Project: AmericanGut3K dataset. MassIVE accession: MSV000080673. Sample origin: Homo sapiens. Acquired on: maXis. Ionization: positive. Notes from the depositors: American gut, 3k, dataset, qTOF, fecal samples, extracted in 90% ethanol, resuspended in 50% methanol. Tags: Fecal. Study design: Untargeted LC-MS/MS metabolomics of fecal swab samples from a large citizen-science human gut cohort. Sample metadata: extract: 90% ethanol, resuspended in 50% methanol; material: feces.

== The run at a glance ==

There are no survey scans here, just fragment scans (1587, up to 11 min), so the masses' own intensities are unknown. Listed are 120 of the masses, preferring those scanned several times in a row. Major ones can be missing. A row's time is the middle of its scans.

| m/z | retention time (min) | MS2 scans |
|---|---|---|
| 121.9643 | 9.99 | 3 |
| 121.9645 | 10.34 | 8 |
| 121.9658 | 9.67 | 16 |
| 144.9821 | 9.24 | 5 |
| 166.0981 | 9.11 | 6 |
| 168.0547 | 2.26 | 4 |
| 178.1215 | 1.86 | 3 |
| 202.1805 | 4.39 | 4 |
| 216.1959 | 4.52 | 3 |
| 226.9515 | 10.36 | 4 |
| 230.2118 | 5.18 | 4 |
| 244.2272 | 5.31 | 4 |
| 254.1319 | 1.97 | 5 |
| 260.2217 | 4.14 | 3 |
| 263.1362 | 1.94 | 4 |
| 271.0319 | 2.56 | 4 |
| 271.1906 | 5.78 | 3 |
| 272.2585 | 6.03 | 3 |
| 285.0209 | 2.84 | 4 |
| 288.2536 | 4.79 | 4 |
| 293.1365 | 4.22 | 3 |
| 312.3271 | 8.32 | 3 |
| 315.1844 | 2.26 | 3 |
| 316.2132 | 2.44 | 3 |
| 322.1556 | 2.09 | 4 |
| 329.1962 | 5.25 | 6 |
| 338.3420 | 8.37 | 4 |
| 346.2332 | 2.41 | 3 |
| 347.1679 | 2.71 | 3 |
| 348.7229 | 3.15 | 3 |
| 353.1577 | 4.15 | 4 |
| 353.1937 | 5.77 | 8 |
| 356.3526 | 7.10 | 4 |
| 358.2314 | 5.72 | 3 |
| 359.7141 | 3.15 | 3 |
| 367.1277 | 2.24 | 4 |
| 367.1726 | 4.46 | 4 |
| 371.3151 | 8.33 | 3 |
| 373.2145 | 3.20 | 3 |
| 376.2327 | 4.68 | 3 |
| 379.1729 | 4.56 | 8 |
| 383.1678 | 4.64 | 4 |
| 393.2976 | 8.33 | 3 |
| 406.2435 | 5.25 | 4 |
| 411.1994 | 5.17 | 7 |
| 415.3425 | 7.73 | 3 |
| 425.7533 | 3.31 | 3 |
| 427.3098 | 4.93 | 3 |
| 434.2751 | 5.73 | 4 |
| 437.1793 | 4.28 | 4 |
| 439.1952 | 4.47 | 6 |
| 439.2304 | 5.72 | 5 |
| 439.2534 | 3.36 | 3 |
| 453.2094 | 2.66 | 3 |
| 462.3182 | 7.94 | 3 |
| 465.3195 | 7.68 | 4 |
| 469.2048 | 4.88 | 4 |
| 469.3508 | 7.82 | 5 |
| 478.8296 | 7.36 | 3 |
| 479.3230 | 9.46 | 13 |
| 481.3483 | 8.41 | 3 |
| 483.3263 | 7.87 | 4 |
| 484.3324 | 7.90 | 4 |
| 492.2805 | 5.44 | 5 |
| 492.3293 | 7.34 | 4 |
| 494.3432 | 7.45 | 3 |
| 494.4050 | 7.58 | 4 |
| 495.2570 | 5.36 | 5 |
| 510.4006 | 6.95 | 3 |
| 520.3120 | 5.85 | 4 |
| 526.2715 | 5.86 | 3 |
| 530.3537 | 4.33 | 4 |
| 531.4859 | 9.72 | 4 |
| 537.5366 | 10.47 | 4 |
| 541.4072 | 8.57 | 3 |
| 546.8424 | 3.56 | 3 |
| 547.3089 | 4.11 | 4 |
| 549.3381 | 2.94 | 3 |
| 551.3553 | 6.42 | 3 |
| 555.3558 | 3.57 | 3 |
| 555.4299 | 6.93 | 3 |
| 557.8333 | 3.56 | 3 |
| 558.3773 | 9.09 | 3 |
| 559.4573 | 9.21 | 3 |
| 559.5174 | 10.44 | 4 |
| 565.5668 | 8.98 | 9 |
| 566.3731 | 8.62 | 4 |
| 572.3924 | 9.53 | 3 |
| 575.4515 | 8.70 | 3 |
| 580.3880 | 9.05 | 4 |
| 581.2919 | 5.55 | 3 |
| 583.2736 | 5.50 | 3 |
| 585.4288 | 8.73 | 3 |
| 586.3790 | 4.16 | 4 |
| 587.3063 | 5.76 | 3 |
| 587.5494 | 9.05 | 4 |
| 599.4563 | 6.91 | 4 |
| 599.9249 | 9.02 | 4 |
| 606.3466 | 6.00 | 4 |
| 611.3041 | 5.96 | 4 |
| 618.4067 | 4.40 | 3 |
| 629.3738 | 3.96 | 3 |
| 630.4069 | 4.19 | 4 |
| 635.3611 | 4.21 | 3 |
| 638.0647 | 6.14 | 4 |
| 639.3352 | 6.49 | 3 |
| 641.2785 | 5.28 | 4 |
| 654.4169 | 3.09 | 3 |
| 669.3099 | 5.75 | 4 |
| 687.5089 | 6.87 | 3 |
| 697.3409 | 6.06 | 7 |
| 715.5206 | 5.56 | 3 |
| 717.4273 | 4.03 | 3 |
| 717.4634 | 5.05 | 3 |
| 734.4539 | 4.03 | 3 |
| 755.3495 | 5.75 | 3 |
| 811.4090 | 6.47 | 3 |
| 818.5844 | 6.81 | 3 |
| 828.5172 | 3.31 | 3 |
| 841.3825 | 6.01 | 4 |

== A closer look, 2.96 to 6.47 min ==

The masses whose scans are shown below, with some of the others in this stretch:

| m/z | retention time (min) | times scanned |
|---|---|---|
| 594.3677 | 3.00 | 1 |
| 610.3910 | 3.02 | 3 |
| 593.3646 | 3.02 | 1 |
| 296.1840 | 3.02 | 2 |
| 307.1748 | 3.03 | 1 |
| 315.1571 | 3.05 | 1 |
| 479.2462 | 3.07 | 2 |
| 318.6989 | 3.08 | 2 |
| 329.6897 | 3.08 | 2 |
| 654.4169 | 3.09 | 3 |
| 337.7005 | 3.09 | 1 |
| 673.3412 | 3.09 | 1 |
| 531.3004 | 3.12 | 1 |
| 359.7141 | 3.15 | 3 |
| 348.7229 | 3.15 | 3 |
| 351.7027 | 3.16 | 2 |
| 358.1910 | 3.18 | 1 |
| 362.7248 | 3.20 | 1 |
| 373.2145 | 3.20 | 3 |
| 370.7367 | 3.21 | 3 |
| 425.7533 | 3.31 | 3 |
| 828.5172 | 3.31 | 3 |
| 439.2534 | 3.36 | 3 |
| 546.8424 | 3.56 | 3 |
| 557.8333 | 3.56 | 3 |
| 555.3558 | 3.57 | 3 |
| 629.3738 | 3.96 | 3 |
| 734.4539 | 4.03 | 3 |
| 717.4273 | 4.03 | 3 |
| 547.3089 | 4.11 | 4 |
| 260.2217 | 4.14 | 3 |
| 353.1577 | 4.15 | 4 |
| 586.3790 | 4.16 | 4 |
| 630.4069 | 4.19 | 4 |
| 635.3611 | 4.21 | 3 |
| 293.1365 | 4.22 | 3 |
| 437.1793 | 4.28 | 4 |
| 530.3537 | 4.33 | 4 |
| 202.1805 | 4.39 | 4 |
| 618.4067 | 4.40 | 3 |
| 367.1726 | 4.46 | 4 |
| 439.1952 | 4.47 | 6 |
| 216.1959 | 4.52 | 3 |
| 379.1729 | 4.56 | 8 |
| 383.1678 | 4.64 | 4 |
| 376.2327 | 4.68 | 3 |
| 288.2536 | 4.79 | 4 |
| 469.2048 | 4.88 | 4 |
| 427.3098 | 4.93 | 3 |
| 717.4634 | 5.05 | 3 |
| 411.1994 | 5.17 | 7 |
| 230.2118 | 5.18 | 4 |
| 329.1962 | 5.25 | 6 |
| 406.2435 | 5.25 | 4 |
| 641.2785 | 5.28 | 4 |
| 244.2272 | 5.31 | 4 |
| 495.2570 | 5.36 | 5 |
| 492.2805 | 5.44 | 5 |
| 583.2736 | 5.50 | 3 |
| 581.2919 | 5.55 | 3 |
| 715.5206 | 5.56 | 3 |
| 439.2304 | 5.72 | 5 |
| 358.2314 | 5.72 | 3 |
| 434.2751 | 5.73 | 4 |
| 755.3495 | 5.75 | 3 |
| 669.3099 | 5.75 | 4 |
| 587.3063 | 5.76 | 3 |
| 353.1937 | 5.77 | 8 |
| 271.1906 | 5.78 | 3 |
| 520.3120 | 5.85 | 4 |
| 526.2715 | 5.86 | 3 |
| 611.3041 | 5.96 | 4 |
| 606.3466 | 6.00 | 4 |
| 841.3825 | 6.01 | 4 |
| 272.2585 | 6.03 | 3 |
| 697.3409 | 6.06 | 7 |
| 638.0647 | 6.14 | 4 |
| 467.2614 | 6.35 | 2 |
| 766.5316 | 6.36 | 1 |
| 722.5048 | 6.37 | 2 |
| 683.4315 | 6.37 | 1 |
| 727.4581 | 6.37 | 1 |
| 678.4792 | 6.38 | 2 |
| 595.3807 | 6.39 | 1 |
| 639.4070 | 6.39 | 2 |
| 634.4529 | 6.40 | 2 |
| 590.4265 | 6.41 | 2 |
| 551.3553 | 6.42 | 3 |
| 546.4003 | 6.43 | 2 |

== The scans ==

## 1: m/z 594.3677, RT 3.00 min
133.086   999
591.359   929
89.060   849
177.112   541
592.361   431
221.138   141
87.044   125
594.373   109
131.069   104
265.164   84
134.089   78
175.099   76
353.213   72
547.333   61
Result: C25H56NO14+; most likely C25H52O14 as [M+NH4]+. No structure assigned. Likely class: Organooxygen compounds.
Possible structures for C25H52O14 [M+NH4]+ (probability): OCCOCCOCCOCCOCCOCCOCCOCCOCCOCCOCCOCCOCO (in silico) (8%); OCCOCCOCCOCCOCCOCCOCCOCCOCCOCCOCCOCC(O)CO (in silico) (5%); not listed (87%)
Peak assignments: 87.044 = C4H7O2+; 89.060 = C4H9O2+; 131.069 = C6H11O3+; 221.138 = C10H21O5+; 265.164 = C12H25O6+; 547.333 = C24H51O13+ (CH5NO lost); 594.373 = C25H56NO14+ precursor

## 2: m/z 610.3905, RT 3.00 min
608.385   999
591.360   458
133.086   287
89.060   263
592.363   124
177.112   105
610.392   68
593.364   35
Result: By mass alone: 89.060 C4H9O2+. Often a marker: 89.060 (polyethylene glycol unit); isomers are possible.

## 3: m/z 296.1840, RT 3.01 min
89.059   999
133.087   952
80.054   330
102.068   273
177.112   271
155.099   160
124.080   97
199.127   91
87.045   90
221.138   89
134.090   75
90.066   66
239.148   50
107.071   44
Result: Best ion formula, uncertain: C16H26NO4+. A better scan would help confirm this.
Peak assignments: 87.045 = C4H7O2+; 107.071 = C4H11O3+

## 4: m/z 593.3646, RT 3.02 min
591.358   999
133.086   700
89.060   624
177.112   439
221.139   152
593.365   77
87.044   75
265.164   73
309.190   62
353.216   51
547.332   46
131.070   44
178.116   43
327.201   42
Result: By mass alone: 89.060 C4H9O2+, 87.044 C4H7O2+. Often a marker: 89.060 (polyethylene glycol unit); isomers are possible.

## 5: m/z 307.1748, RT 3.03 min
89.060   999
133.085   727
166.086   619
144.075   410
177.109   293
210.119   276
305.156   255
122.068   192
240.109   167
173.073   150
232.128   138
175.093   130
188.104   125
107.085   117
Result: By mass alone: 107.085 C8H11+, 89.060 C4H9O2+. Often a marker: 89.060 (polyethylene glycol unit); isomers are possible.

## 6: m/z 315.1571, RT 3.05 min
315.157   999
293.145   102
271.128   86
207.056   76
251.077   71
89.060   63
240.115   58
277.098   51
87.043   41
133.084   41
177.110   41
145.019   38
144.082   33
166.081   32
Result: Best ion formula, uncertain: C19H23O4+. A better scan would help confirm this.

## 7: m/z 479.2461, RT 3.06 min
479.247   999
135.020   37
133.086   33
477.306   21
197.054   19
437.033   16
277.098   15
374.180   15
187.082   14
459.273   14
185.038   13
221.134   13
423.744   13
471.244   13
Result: Best ion formula, uncertain: C20H40NaO11+. This ion alone may not settle the call.

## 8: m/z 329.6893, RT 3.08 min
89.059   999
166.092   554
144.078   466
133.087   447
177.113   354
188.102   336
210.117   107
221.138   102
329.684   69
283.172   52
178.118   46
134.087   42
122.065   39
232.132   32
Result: By mass alone: 89.059 C4H9O2+. Often a marker: 89.059 (polyethylene glycol unit); isomers are possible.

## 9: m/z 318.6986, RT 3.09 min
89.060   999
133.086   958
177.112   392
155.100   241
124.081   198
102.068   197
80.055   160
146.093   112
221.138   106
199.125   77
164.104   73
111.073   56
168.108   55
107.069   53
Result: By mass alone: 107.069 C4H11O3+, 89.060 C4H9O2+. Often a marker: 89.060 (polyethylene glycol unit); isomers are possible.

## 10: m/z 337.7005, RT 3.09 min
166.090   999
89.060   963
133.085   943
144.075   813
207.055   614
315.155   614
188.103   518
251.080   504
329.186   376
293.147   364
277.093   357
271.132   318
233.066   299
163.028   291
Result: By mass alone: 89.060 C4H9O2+. Often a marker: 89.060 (polyethylene glycol unit); isomers are possible.

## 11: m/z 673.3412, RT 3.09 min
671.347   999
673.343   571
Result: Best ion formula, uncertain: C28H58KO15+. This ion alone may not settle the call. Some main peaks are unassigned, so the spectrum may be mixed.

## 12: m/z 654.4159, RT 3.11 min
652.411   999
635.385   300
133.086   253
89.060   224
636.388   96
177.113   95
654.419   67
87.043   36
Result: [M+NH4]+ of C28H58O15; best candidate, uncertain: HO-PEG14-OH, OCCOCCOCCOCCOCCOCCOCCOCCOCCOCCOCCOCCOCCOCCO. The selected precursor is its M+2 isotope peak.

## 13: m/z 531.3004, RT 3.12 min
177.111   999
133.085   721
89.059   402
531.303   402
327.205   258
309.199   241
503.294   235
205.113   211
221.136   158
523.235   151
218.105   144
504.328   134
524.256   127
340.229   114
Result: Best ion formula, uncertain: C23H47O13+. A better scan would help confirm this.

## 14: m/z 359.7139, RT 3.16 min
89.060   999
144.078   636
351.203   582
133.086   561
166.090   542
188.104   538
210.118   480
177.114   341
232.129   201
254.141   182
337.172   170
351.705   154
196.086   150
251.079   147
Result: By mass alone: 89.060 C4H9O2+. Often a marker: 89.060 (polyethylene glycol unit); isomers are possible.

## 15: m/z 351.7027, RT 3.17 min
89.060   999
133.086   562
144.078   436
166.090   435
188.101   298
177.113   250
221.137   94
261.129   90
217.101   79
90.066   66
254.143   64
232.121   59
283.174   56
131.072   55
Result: By mass alone: 89.060 C4H9O2+. Often a marker: 89.060 (polyethylene glycol unit); isomers are possible.

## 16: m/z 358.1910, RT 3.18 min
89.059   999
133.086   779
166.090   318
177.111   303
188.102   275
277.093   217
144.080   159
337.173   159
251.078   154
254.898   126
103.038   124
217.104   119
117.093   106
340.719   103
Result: By mass alone: 103.038 C4H7O3+, 89.059 C4H9O2+. Often a marker: 89.059 (polyethylene glycol unit); isomers are possible.

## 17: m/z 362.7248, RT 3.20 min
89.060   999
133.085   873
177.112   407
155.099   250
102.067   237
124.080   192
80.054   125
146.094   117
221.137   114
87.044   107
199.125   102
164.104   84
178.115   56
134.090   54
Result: By mass alone: 89.060 C4H9O2+, 87.044 C4H7O2+. Often a marker: 89.060 (polyethylene glycol unit); isomers are possible.

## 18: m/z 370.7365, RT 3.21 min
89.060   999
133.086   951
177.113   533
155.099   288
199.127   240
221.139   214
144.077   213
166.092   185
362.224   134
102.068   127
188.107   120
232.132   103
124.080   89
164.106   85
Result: By mass alone: 89.060 C4H9O2+. Often a marker: 89.060 (polyethylene glycol unit); isomers are possible.

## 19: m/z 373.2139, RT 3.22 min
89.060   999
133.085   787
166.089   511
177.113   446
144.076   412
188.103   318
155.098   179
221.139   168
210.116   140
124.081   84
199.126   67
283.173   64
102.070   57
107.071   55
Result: Probably not a sample metabolite as such: magnesium adduct ion, MgC11H33N4O8+.

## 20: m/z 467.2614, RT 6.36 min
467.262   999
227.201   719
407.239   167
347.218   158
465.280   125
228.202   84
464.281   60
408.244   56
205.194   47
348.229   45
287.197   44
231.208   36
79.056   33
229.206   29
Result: C23H40NaO8+; most likely C23H40O8 as [M+Na]+. No structure assigned.
Peak assignments: 205.194 = C15H25+; 227.201 = C14H27O2+; 287.197 = C17H28NaO2+; 347.218 = C19H32NaO4+; 407.239 = C21H36NaO6+ (C2H4O2 lost); 467.262 = C23H40NaO8+ precursor

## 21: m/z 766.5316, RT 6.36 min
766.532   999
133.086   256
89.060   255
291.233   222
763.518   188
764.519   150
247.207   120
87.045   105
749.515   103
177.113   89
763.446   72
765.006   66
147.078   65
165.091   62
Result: Best ion formula, uncertain: C39H76NO13+. A better scan would help confirm this.

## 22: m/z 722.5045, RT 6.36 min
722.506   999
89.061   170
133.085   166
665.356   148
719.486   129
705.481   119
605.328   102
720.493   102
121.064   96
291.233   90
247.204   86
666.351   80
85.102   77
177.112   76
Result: The ion is C37H72NO12+.

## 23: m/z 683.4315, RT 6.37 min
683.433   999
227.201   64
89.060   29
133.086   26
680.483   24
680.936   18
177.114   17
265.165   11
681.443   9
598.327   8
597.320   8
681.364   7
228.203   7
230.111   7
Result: Best ion formula, uncertain: C35H64NaO11+.
Possible structures for C35H64O11 [M+Na]+ (probability): CCCCCCCCCc1ccc(OCCOCCOCCOCCOCCOCCOCCOCCOCCOCCO)cc1 (38%); CCCCCCCCCc1ccccc1OCCOCCOCCOCCOCCOCCOCCOCCOCCOCCO (3%); not listed (59%)
Peak assignments: 89.060 = C4H9O2+; 227.201 = C14H27O2+; 265.165 = C12H25O6+; 597.320 = C29H50NaO11+ (C6H14 lost); 683.433 = C35H64NaO11+ precursor

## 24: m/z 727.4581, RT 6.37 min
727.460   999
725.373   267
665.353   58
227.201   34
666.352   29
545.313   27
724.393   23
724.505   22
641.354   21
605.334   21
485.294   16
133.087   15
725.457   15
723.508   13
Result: The ion is C37H68NaO12+. This ion alone may not settle the call.

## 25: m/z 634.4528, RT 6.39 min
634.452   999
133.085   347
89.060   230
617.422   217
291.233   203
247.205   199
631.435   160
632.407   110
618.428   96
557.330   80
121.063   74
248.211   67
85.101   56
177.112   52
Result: [M+NH4]+ of C33H60O10, probably Nonoxynol-9, CCCCCCCCCc1ccc(OCCOCCOCCOCCOCCOCCOCCOCCOCCO)cc1.
Possible structures for C33H60O10 [M+NH4]+ (probability): Nonoxynol-9, CCCCCCCCCc1ccc(OCCOCCOCCOCCOCCOCCOCCOCCOCCO)cc1 (78%); CCCCCCC(C)(C)c1ccc(OCCOCCOCCOCCOCCOCCOCCOCCOCCO)cc1 (7%); CCC(C)CCC(CC)c1ccc(OCCOCCOCCOCCOCCOCCOCCOCCOCCO)cc1 (3%); not listed (12%)
Peak assignments: 85.101 = C6H13+; 89.060 = C4H9O2+; 247.205 = C17H27O+; 291.233 = C19H31O2+; 617.422 = C33H61O10+ (NH3 lost); 634.452 = C33H64NO10+ precursor

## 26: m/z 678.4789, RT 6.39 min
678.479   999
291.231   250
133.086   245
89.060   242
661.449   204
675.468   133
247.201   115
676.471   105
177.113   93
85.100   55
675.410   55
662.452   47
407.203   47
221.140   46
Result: Best ion formula, uncertain: C35H68NO11+.
Peak assignments: 85.100 = C6H13+; 89.060 = C4H9O2+; 221.140 = C13H19NO2+•; 291.231 = C19H31O2+; 661.449 = C35H65O11+ (NH3 lost); 678.479 = C35H68NO11+ precursor

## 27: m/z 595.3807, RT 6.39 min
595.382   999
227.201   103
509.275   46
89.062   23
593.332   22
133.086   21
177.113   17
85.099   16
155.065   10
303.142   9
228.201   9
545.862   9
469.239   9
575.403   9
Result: The ion is C31H56NaO9+. This ion alone may not settle the call.

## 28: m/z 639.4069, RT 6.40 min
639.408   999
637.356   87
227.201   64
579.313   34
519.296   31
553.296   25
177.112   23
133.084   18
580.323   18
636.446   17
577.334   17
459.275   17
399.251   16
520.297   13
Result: Elutes with scan 25, and the two masses fit one molecule, C33H60O10, as [M+NH4]+ there and [M+Na]+ here. That would make the ion C33H60NaO10+.

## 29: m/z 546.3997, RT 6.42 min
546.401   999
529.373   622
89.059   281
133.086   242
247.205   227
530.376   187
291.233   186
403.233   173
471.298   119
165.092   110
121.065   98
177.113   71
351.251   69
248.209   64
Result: C29H56NO8+; most likely C29H52O8 as [M+NH4]+. No structure assigned.
Possible structures for C29H52O8 [M+NH4]+ (probability): CCCCCCC(C)(C)c1ccc(OCCOCCOCCOCCOCCOCCOCCO)cc1 (21%); CCCCCCCCCc1ccc(OCCOCCOCCOCCOCCOCCOCCO)cc1 (12%); not listed (67%)
Peak assignments: 121.065 = C8H9O+; 247.205 = C17H27O+; 291.233 = C19H31O2+; 403.233 = C20H35O8+; 529.373 = C29H53O8+ (NH3 lost); 546.401 = C29H56NO8+ precursor

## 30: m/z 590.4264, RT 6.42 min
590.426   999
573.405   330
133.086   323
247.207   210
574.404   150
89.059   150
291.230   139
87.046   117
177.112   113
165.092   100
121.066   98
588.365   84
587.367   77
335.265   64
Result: The ion is C31H60NO9+. A better scan would help confirm this.

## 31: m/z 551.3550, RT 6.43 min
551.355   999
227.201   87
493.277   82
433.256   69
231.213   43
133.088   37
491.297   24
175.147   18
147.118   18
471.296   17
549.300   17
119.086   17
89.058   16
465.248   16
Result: Appears at about the same time as scan 29, and together they fit one molecule, C29H52O8, as [M+NH4]+ there and [M+Na]+ here. The ion is then C29H52NaO8+.
Peak assignments: 175.147 = C13H19+; 227.201 = C14H27O2+; 433.256 = C23H38NaO6+; 471.296 = C25H43O8+ (C4H9Na lost); 491.297 = C26H44NaO7+ (C3H8O lost); 493.277 = C25H42NaO8+ (C4H10 lost); 551.355 = C29H52NaO8+ precursor

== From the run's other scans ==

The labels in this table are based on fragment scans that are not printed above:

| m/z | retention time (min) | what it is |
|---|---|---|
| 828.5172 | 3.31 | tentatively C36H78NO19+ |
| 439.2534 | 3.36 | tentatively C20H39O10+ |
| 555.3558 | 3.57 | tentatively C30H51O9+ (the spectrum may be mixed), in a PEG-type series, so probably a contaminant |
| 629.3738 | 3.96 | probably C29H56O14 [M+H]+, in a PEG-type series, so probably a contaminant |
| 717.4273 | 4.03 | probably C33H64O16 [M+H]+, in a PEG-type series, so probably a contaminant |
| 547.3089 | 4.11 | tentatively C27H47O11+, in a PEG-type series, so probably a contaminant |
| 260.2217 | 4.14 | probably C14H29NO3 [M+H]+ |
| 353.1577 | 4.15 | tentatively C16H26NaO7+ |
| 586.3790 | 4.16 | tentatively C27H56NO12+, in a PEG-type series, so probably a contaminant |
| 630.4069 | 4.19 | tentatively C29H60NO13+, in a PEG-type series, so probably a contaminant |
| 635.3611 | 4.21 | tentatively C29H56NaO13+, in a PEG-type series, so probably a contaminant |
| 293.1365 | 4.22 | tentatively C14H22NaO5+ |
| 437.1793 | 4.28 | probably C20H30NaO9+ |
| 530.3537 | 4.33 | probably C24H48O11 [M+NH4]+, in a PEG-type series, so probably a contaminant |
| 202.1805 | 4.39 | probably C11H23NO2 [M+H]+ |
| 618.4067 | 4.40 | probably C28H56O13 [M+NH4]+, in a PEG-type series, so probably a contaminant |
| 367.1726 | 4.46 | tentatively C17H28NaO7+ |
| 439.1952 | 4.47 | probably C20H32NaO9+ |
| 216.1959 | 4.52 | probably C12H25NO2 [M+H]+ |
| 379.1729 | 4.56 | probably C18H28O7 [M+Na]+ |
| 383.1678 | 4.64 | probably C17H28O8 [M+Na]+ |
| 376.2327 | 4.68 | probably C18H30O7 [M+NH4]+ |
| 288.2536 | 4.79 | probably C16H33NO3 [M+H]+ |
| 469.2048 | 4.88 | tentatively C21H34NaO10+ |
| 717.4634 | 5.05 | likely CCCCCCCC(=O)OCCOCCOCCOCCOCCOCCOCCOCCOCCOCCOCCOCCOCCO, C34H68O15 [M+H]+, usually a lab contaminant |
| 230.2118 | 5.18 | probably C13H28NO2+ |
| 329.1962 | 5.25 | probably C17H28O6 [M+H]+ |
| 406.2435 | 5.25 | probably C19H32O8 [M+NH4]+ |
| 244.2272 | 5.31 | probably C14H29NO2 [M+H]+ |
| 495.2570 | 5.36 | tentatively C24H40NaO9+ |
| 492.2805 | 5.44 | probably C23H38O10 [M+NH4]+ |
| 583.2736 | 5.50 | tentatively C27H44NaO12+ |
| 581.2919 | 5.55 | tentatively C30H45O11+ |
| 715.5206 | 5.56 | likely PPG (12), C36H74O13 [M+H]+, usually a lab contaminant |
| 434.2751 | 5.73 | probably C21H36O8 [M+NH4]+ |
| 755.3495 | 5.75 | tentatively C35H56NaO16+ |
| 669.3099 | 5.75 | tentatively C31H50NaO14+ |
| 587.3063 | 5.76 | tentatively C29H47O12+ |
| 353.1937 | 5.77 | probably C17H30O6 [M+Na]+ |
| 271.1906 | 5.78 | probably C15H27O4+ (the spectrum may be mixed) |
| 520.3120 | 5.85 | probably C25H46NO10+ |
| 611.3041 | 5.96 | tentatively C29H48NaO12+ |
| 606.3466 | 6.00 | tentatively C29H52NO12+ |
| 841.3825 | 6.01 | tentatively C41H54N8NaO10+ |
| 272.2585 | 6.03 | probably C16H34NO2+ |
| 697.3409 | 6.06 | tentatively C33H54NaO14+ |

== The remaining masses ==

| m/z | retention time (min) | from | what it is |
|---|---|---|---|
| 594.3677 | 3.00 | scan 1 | probably C25H52O14 [M+NH4]+ |
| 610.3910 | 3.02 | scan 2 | unknown |
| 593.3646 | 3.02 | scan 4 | unknown |
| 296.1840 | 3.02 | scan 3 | tentatively C16H26NO4+ |
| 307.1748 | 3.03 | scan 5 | unknown |
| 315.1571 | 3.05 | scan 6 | tentatively C19H23O4+ |
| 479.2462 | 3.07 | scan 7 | tentatively C20H40NaO11+ |
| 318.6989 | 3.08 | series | likely an ethoxylated polymer, in a series with steps of C2H4O |
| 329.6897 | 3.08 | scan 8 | unknown |
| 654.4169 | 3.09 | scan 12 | perhaps an isotope peak of C28H62NO15+ |
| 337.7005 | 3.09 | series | likely an ethoxylated polymer, in a series with steps of C2H4O |
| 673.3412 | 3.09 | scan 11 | tentatively C28H58KO15+ (the spectrum may be mixed) |
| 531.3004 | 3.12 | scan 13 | tentatively C23H47O13+ |
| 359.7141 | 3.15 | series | likely an ethoxylated polymer, in a series with steps of C2H4O |
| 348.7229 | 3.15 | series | likely an ethoxylated polymer, in a series with steps of C2H4O |
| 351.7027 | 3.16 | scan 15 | unknown |
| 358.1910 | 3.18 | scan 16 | unknown |
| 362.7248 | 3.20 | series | likely an ethoxylated polymer, in a series with steps of C2H4O |
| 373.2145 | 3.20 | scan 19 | probably a magnesium adduct ion |
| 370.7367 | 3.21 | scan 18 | unknown |
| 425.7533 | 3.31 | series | likely an ethoxylated polymer, in a series with steps of C2H4O |
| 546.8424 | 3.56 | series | likely an ethoxylated polymer, in a series with steps of C2H4O |
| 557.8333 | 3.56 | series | likely an ethoxylated polymer, in a series with steps of C2H4O |
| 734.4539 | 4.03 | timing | probably [M+NH4]+ of the molecule that gives 717.4273 (C33H64O16), in a PEG-type series, so probably a contaminant |
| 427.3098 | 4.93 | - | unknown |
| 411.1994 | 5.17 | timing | probably [M+Na]+ of the molecule that gives 406.2435 (C19H32O8) |
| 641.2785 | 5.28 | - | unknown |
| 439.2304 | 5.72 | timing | probably [M+Na]+ of the molecule that gives 434.2751 (C21H36O8) |
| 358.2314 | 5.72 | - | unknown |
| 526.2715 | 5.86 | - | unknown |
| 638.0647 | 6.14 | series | likely an ethoxylated polymer, in a series with steps of C2H4O |
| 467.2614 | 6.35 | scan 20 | probably C23H40O8 [M+Na]+ |
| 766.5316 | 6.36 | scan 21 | tentatively C39H76NO13+, in a PEG-type series, so probably a contaminant |
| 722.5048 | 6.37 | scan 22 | probably C37H72NO12+, in a PEG-type series, so probably a contaminant |
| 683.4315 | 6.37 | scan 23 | tentatively C35H64NaO11+, in a PEG-type series, so probably a contaminant |
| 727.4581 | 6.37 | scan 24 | probably C37H68NaO12+, in a PEG-type series, so probably a contaminant |
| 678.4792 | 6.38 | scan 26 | tentatively C35H68NO11+, in a PEG-type series, so probably a contaminant |
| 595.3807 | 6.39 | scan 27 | probably C31H56NaO9+, in a PEG-type series, so probably a contaminant |
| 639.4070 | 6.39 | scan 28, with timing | probably [M+Na]+ of the molecule that gives 634.4529 (likely Nonoxynol-9), usually a lab contaminant |
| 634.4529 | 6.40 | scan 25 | likely Nonoxynol-9, C33H60O10 [M+NH4]+, usually a lab contaminant |
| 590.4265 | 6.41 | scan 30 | probably C31H60NO9+, in a PEG-type series, so probably a contaminant |
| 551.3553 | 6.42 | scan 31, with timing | probably [M+Na]+ of the molecule that gives 546.4003 (C29H52O8), in a PEG-type series, so probably a contaminant |
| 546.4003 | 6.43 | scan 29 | probably C29H52O8 [M+NH4]+, in a PEG-type series, so probably a contaminant |

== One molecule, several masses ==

- At 4.03 min, 2 masses probably come from one molecule, C33H64O16, in a PEG-type series, so probably a contaminant: 717.4273 [M+H]+ and 734.4539 [M+NH4]+.
- At 5.25 min, 2 masses probably come from one molecule, C19H32O8: 406.2435 [M+NH4]+ and 411.1994 [M+Na]+.
- At 5.73 min, 2 masses probably come from one molecule, C21H36O8: 434.2751 [M+NH4]+ and 439.2304 [M+Na]+.
- At 6.40 min, 2 masses probably come from one molecule, likely Nonoxynol-9 (C33H60O10), usually a lab contaminant: 634.4529 [M+NH4]+ and 639.4070 [M+Na]+.
- At 6.43 min, 2 masses probably come from one molecule, C29H52O8, in a PEG-type series, so probably a contaminant: 546.4003 [M+NH4]+ and 551.3553 [M+Na]+.